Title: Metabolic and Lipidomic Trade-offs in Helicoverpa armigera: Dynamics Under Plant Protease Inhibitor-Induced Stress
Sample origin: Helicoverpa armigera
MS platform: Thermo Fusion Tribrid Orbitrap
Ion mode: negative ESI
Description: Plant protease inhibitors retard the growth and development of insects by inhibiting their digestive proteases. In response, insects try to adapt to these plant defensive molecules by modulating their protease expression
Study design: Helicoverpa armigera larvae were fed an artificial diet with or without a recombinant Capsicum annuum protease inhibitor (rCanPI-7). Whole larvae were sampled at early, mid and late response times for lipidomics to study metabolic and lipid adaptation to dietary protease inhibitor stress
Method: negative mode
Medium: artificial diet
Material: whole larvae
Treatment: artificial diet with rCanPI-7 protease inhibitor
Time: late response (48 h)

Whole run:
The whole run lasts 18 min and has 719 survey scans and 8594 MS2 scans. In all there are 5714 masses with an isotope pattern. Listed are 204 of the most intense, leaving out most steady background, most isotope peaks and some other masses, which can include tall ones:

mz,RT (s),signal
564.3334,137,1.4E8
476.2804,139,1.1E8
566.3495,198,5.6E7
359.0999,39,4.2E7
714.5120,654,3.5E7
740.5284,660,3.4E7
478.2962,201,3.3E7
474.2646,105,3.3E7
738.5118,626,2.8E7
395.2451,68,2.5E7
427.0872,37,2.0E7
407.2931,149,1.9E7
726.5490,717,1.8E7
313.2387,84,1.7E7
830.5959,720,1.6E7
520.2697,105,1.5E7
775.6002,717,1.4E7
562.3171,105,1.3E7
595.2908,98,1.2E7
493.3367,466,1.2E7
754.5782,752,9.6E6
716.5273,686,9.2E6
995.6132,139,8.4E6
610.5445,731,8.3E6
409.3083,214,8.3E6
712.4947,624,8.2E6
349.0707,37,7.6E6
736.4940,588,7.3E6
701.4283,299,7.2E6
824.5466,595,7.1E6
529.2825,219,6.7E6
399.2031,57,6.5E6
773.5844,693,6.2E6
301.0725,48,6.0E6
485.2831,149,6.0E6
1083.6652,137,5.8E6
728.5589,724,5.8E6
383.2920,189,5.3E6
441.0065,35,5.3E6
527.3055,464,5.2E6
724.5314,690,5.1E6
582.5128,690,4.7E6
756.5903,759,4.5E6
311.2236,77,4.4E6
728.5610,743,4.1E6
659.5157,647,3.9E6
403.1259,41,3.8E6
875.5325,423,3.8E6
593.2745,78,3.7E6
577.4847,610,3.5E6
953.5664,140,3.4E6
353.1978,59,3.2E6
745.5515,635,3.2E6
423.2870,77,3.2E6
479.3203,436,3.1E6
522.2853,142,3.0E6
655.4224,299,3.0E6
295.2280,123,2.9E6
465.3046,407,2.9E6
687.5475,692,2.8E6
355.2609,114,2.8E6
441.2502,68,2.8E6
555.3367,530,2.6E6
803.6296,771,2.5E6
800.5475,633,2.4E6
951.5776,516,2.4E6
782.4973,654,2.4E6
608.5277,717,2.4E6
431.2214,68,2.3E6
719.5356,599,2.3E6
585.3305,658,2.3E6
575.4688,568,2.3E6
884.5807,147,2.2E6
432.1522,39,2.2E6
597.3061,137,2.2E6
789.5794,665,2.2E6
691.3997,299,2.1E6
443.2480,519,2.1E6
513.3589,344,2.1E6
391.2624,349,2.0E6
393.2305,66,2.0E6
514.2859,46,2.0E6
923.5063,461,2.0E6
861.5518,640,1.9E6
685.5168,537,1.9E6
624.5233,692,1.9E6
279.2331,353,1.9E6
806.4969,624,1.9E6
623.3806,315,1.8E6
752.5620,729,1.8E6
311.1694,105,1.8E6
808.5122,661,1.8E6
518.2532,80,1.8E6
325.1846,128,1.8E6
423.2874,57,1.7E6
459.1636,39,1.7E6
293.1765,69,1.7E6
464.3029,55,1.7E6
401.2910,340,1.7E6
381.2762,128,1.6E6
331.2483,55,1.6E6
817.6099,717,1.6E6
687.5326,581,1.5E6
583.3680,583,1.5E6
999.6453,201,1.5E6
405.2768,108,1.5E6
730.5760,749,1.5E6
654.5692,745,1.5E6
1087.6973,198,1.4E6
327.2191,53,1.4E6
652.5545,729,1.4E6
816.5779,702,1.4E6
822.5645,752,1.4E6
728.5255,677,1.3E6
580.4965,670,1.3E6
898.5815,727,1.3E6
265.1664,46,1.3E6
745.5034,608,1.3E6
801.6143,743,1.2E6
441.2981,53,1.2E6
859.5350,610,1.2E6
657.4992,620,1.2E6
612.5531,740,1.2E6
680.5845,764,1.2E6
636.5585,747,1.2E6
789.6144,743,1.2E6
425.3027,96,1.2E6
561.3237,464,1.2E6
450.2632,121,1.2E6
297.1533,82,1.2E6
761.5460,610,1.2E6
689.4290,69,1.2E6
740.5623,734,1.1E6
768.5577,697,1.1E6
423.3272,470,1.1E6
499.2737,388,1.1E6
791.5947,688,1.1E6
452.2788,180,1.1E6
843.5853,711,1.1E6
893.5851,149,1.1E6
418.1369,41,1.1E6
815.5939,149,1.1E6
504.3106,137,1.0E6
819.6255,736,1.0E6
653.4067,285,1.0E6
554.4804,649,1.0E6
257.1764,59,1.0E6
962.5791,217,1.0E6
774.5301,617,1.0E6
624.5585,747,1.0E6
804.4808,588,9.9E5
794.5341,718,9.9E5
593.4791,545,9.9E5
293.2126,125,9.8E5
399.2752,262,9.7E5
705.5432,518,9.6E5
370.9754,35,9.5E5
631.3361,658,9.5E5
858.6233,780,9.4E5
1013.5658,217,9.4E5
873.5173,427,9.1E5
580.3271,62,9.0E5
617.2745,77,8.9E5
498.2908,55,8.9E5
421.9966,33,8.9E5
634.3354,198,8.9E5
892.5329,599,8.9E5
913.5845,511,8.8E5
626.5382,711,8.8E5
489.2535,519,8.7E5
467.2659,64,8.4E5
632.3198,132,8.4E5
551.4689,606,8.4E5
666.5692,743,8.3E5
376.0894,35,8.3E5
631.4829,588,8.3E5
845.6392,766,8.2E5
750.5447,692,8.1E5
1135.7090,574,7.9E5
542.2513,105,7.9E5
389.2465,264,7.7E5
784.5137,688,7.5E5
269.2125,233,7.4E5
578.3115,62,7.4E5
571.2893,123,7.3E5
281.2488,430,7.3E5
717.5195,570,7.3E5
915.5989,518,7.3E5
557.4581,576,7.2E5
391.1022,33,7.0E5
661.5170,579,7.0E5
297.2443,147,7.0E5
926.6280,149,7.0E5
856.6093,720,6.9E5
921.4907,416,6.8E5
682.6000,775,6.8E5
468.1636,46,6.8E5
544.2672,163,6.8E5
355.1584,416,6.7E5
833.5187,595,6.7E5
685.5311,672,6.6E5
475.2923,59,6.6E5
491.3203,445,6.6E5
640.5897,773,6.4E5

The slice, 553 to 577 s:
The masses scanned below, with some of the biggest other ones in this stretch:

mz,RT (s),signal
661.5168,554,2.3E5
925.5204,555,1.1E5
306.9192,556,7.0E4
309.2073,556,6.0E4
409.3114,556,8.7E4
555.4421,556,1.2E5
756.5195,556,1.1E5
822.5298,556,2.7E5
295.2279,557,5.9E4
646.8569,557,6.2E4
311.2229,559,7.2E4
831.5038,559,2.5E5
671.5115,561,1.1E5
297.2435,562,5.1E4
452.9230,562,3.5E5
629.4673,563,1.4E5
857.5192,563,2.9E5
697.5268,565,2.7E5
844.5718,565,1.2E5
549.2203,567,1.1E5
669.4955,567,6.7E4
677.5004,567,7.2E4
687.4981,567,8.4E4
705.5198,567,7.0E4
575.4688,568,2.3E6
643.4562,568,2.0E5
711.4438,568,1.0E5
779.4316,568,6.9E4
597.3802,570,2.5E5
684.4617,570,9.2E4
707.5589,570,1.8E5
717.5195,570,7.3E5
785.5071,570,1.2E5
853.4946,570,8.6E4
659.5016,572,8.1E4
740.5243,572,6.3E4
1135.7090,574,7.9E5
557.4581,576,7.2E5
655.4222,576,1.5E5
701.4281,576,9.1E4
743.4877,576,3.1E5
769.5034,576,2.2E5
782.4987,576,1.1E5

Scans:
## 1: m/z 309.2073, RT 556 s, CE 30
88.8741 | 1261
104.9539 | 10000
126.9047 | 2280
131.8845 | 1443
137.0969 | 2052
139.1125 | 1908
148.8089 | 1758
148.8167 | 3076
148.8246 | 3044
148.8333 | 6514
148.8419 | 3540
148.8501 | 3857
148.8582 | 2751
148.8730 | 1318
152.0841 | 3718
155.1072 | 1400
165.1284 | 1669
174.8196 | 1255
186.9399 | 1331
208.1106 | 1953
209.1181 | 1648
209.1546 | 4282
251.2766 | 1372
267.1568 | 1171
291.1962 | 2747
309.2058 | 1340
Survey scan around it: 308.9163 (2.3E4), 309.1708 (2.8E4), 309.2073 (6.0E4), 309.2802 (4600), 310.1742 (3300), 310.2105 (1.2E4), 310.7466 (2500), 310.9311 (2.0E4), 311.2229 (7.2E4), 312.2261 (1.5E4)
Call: Precursor loses H2O to 291.1962. Composition C18H29O4-; not identified further. May be an in-source fragment. Some main peaks are unassigned, so the spectrum may be mixed.

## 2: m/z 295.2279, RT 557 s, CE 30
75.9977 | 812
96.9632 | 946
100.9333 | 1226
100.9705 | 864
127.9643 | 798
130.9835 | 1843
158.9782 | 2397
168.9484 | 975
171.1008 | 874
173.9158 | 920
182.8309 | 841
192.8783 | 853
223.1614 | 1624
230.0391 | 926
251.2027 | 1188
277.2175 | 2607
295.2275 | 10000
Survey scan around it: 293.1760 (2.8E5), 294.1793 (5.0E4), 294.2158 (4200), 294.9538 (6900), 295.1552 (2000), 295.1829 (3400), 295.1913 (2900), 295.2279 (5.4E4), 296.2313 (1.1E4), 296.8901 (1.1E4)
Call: Precursor loses H2O to 277.2175. Composition C18H31O3-; not identified further. May be an in-source fragment.

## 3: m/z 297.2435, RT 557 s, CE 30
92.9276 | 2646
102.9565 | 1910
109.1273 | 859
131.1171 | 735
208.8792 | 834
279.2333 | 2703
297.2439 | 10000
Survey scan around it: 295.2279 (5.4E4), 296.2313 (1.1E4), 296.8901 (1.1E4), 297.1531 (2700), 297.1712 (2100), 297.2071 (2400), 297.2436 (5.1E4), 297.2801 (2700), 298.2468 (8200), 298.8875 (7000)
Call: Likely inorganic or metal-containing ion. May be an in-source fragment.

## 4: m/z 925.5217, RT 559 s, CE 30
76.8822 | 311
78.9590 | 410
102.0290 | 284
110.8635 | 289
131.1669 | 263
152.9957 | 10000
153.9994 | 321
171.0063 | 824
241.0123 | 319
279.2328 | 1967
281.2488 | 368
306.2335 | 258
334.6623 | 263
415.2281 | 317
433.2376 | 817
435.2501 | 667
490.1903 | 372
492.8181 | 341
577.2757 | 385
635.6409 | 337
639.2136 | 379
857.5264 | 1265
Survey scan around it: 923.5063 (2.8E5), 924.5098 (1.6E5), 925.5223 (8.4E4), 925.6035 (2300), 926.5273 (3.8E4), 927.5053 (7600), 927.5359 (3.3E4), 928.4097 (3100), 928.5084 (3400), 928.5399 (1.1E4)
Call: C45H83O15P2-; most likely C45H84O15P2 as [M-H]-. No structure assigned.

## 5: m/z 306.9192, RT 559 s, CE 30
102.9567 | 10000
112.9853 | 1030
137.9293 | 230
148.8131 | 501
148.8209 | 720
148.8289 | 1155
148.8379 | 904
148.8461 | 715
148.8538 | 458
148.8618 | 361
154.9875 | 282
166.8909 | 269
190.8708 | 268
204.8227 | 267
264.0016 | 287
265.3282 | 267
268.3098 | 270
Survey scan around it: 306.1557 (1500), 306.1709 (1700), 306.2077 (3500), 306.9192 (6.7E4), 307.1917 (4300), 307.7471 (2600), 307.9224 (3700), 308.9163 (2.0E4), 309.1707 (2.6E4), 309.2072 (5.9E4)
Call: Likely inorganic or metal-containing ion.

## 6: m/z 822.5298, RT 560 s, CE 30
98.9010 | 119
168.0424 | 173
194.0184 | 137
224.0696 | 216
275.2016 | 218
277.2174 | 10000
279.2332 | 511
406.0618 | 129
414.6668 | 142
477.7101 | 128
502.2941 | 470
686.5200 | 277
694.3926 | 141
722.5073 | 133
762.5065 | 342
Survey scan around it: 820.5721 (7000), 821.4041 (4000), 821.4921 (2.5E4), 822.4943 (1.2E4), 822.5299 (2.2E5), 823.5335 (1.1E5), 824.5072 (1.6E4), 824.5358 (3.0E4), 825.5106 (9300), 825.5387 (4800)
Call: [M+HCOO]- of PC 18:3_18:3, C44H76NO8P (rule-based lipid annotation).

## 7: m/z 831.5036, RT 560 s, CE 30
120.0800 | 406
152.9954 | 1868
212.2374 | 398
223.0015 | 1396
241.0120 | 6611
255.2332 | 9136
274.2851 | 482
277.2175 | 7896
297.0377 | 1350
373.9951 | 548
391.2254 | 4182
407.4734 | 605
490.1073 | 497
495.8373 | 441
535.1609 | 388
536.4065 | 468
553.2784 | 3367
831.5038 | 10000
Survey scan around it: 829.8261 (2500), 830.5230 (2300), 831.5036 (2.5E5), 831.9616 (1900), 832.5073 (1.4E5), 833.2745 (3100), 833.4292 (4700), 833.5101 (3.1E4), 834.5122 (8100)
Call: [M-H]- of PI 16:0_18:3, C43H77O13P (rule-based lipid annotation). Chain lengths come from the fragments; sn-positions and double-bond positions are open.

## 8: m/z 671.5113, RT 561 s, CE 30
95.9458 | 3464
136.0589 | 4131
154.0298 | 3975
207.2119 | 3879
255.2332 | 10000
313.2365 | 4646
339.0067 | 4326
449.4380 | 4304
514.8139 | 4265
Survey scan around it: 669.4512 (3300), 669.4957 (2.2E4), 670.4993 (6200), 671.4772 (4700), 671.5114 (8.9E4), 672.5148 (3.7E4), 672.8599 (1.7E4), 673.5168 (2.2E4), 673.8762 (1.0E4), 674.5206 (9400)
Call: C38H71O9-; most likely C37H70O7 as [M+HCOO]-. No structure assigned.

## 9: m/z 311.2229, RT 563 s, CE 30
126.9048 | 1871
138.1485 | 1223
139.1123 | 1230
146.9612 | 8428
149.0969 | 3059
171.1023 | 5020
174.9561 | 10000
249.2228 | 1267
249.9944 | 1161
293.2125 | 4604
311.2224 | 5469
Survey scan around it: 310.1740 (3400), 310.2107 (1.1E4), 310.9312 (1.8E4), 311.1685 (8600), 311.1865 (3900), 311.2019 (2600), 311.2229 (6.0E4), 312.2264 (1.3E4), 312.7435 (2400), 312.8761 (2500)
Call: Precursor loses H2O to 293.2125. Tentative composition C18H31O4-.

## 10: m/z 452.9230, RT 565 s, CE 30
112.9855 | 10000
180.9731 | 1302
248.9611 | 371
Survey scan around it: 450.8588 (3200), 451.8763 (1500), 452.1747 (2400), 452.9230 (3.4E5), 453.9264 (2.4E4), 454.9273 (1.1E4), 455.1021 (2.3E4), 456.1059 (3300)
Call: Probably not a sample metabolite as such: salt cluster ion, C7H7O14Na6-.

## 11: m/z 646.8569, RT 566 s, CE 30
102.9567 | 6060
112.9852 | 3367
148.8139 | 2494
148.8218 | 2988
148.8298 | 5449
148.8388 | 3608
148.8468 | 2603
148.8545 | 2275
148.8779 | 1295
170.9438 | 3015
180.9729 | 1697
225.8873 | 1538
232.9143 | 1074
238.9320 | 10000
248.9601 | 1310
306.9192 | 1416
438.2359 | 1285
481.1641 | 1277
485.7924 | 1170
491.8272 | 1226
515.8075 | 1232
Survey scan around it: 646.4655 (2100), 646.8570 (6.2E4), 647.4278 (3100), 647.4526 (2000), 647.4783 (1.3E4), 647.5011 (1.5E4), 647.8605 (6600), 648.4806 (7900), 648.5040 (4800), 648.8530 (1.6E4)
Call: Likely inorganic or metal-containing ion.

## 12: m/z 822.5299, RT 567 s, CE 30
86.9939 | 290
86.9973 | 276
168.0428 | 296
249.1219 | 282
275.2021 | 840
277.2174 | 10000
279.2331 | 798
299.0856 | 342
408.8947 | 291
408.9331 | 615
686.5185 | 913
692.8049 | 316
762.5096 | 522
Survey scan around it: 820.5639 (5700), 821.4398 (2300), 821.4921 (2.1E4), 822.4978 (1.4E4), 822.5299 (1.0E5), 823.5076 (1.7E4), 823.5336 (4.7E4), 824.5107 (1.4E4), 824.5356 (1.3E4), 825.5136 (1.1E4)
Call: The fragments point to phosphatidylcholine: PC 18:3_18:3, C44H76NO8P, [M+HCOO]-.

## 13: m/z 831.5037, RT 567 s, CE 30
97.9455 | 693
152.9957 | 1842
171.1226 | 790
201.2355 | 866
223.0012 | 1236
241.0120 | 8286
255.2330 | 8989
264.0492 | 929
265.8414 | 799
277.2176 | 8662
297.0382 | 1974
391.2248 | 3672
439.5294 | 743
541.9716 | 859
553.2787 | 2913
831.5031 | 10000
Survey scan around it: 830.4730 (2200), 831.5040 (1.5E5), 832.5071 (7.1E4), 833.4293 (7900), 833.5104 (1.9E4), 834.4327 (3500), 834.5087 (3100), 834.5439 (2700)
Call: PI 16:0_18:3, C43H77O13P, [M-H]-; phosphatidylinositol by its class-specific fragments.

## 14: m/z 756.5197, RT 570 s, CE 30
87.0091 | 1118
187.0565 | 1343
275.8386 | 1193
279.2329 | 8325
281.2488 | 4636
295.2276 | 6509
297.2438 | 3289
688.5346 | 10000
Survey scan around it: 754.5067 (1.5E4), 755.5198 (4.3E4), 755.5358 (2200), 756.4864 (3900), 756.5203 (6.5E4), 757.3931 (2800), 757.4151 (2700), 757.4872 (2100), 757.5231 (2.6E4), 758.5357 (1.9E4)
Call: Composition C41H75NO9P-; not identified further. Class: Glycerophospholipids.

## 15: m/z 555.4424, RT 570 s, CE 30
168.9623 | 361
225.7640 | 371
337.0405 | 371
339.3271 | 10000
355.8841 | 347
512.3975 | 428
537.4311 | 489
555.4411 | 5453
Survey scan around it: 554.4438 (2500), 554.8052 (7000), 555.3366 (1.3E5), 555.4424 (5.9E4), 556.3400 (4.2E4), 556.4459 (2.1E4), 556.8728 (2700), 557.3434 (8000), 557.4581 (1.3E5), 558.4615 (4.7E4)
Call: Composition C36H59O4-; not identified further. This ion alone may not settle the call.

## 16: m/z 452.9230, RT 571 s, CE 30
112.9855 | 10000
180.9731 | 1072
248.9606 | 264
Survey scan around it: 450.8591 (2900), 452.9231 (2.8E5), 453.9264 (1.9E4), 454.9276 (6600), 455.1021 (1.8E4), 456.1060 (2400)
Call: Probably not a sample metabolite as such: salt cluster ion, C7H7O14Na6-.

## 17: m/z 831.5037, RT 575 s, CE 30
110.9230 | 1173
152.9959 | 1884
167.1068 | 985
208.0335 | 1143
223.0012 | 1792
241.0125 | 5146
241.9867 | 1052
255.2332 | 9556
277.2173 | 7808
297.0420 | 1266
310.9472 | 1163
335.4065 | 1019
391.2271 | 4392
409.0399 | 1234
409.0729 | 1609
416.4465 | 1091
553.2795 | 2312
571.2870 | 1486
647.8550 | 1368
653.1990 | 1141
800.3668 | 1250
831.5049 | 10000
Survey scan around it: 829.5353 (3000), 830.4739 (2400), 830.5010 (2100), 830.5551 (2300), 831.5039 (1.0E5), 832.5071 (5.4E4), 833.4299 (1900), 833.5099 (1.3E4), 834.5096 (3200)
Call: [M-H]- of PI 16:0_18:3, C43H77O13P (rule-based lipid annotation). Double-bond positions are not determined.

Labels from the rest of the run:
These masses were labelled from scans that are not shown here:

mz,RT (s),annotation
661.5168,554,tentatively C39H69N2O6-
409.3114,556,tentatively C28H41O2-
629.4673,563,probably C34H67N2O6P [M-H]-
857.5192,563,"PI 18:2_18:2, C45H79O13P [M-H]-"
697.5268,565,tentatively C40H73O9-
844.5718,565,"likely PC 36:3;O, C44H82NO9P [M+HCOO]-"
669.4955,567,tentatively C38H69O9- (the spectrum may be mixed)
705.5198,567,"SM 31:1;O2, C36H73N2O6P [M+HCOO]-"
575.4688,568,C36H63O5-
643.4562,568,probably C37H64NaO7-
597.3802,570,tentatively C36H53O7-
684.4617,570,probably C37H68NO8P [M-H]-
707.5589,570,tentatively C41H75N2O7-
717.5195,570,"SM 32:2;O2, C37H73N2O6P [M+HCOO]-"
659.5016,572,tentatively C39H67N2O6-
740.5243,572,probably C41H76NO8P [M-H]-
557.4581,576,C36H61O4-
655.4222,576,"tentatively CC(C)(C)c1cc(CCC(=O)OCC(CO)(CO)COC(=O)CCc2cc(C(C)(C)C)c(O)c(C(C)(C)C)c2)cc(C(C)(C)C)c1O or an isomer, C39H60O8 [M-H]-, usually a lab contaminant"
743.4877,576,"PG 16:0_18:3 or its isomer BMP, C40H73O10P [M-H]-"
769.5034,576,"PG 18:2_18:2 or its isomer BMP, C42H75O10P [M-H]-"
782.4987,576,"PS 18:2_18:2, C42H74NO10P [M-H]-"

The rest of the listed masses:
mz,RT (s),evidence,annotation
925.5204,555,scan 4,probably C45H84O15P2 [M-H]-
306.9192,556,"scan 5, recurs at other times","probably an inorganic or metal-containing ion (perhaps background, or a peak's tail)"
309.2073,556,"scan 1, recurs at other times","probably C18H29O4- (the spectrum may be mixed) (perhaps background, or a peak's tail)"
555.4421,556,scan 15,probably C36H59O4-
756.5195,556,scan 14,C41H75NO9P-
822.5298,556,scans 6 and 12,"PC 18:3_18:3, C44H76NO8P [M+HCOO]-"
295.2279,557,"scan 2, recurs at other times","probably C18H31O3- (perhaps background, or a peak's tail)"
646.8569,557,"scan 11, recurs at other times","probably an inorganic or metal-containing ion (perhaps background, or a peak's tail)"
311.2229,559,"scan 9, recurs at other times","tentatively C18H31O4- (perhaps background, or a peak's tail)"
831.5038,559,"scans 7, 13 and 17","PI 16:0_18:3, C43H77O13P [M-H]-"
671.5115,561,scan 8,probably C37H70O7 [M+HCOO]-
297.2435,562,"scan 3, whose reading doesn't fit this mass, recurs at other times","unlabelled (perhaps background, or a peak's tail)"
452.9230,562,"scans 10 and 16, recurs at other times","probably a salt cluster ion (perhaps background, or a peak's tail)"
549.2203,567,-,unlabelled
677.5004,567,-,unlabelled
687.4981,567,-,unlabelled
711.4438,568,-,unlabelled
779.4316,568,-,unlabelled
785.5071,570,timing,probably [M+HCOO+HCOONa]- of the molecule that gives 717.5195 (SM 32:2;O2)
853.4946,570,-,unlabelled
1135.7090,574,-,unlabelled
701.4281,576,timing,"probably [M+HCOO]- of the molecule that gives 655.4222 (C39H60O8), usually a lab contaminant"

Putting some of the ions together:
- At 570 s, 2 masses probably come from one molecule, SM 32:2;O2 (C37H73N2O6P): 717.5195 [M+HCOO]- and 785.5071 [M+HCOO+HCOONa]-.
- At 576 s, 2 masses probably come from one molecule, tentatively CC(C)(C)c1cc(CCC(=O)OCC(CO)(CO)COC(=O)CCc2cc(C(C)(C)C)c(O)c(C(C)(C)C)c2)cc(C(C)(C)C)c1O or an isomer (C39H60O8), usually a lab contaminant: 655.4222 [M-H]- and 701.4281 [M+HCOO]-.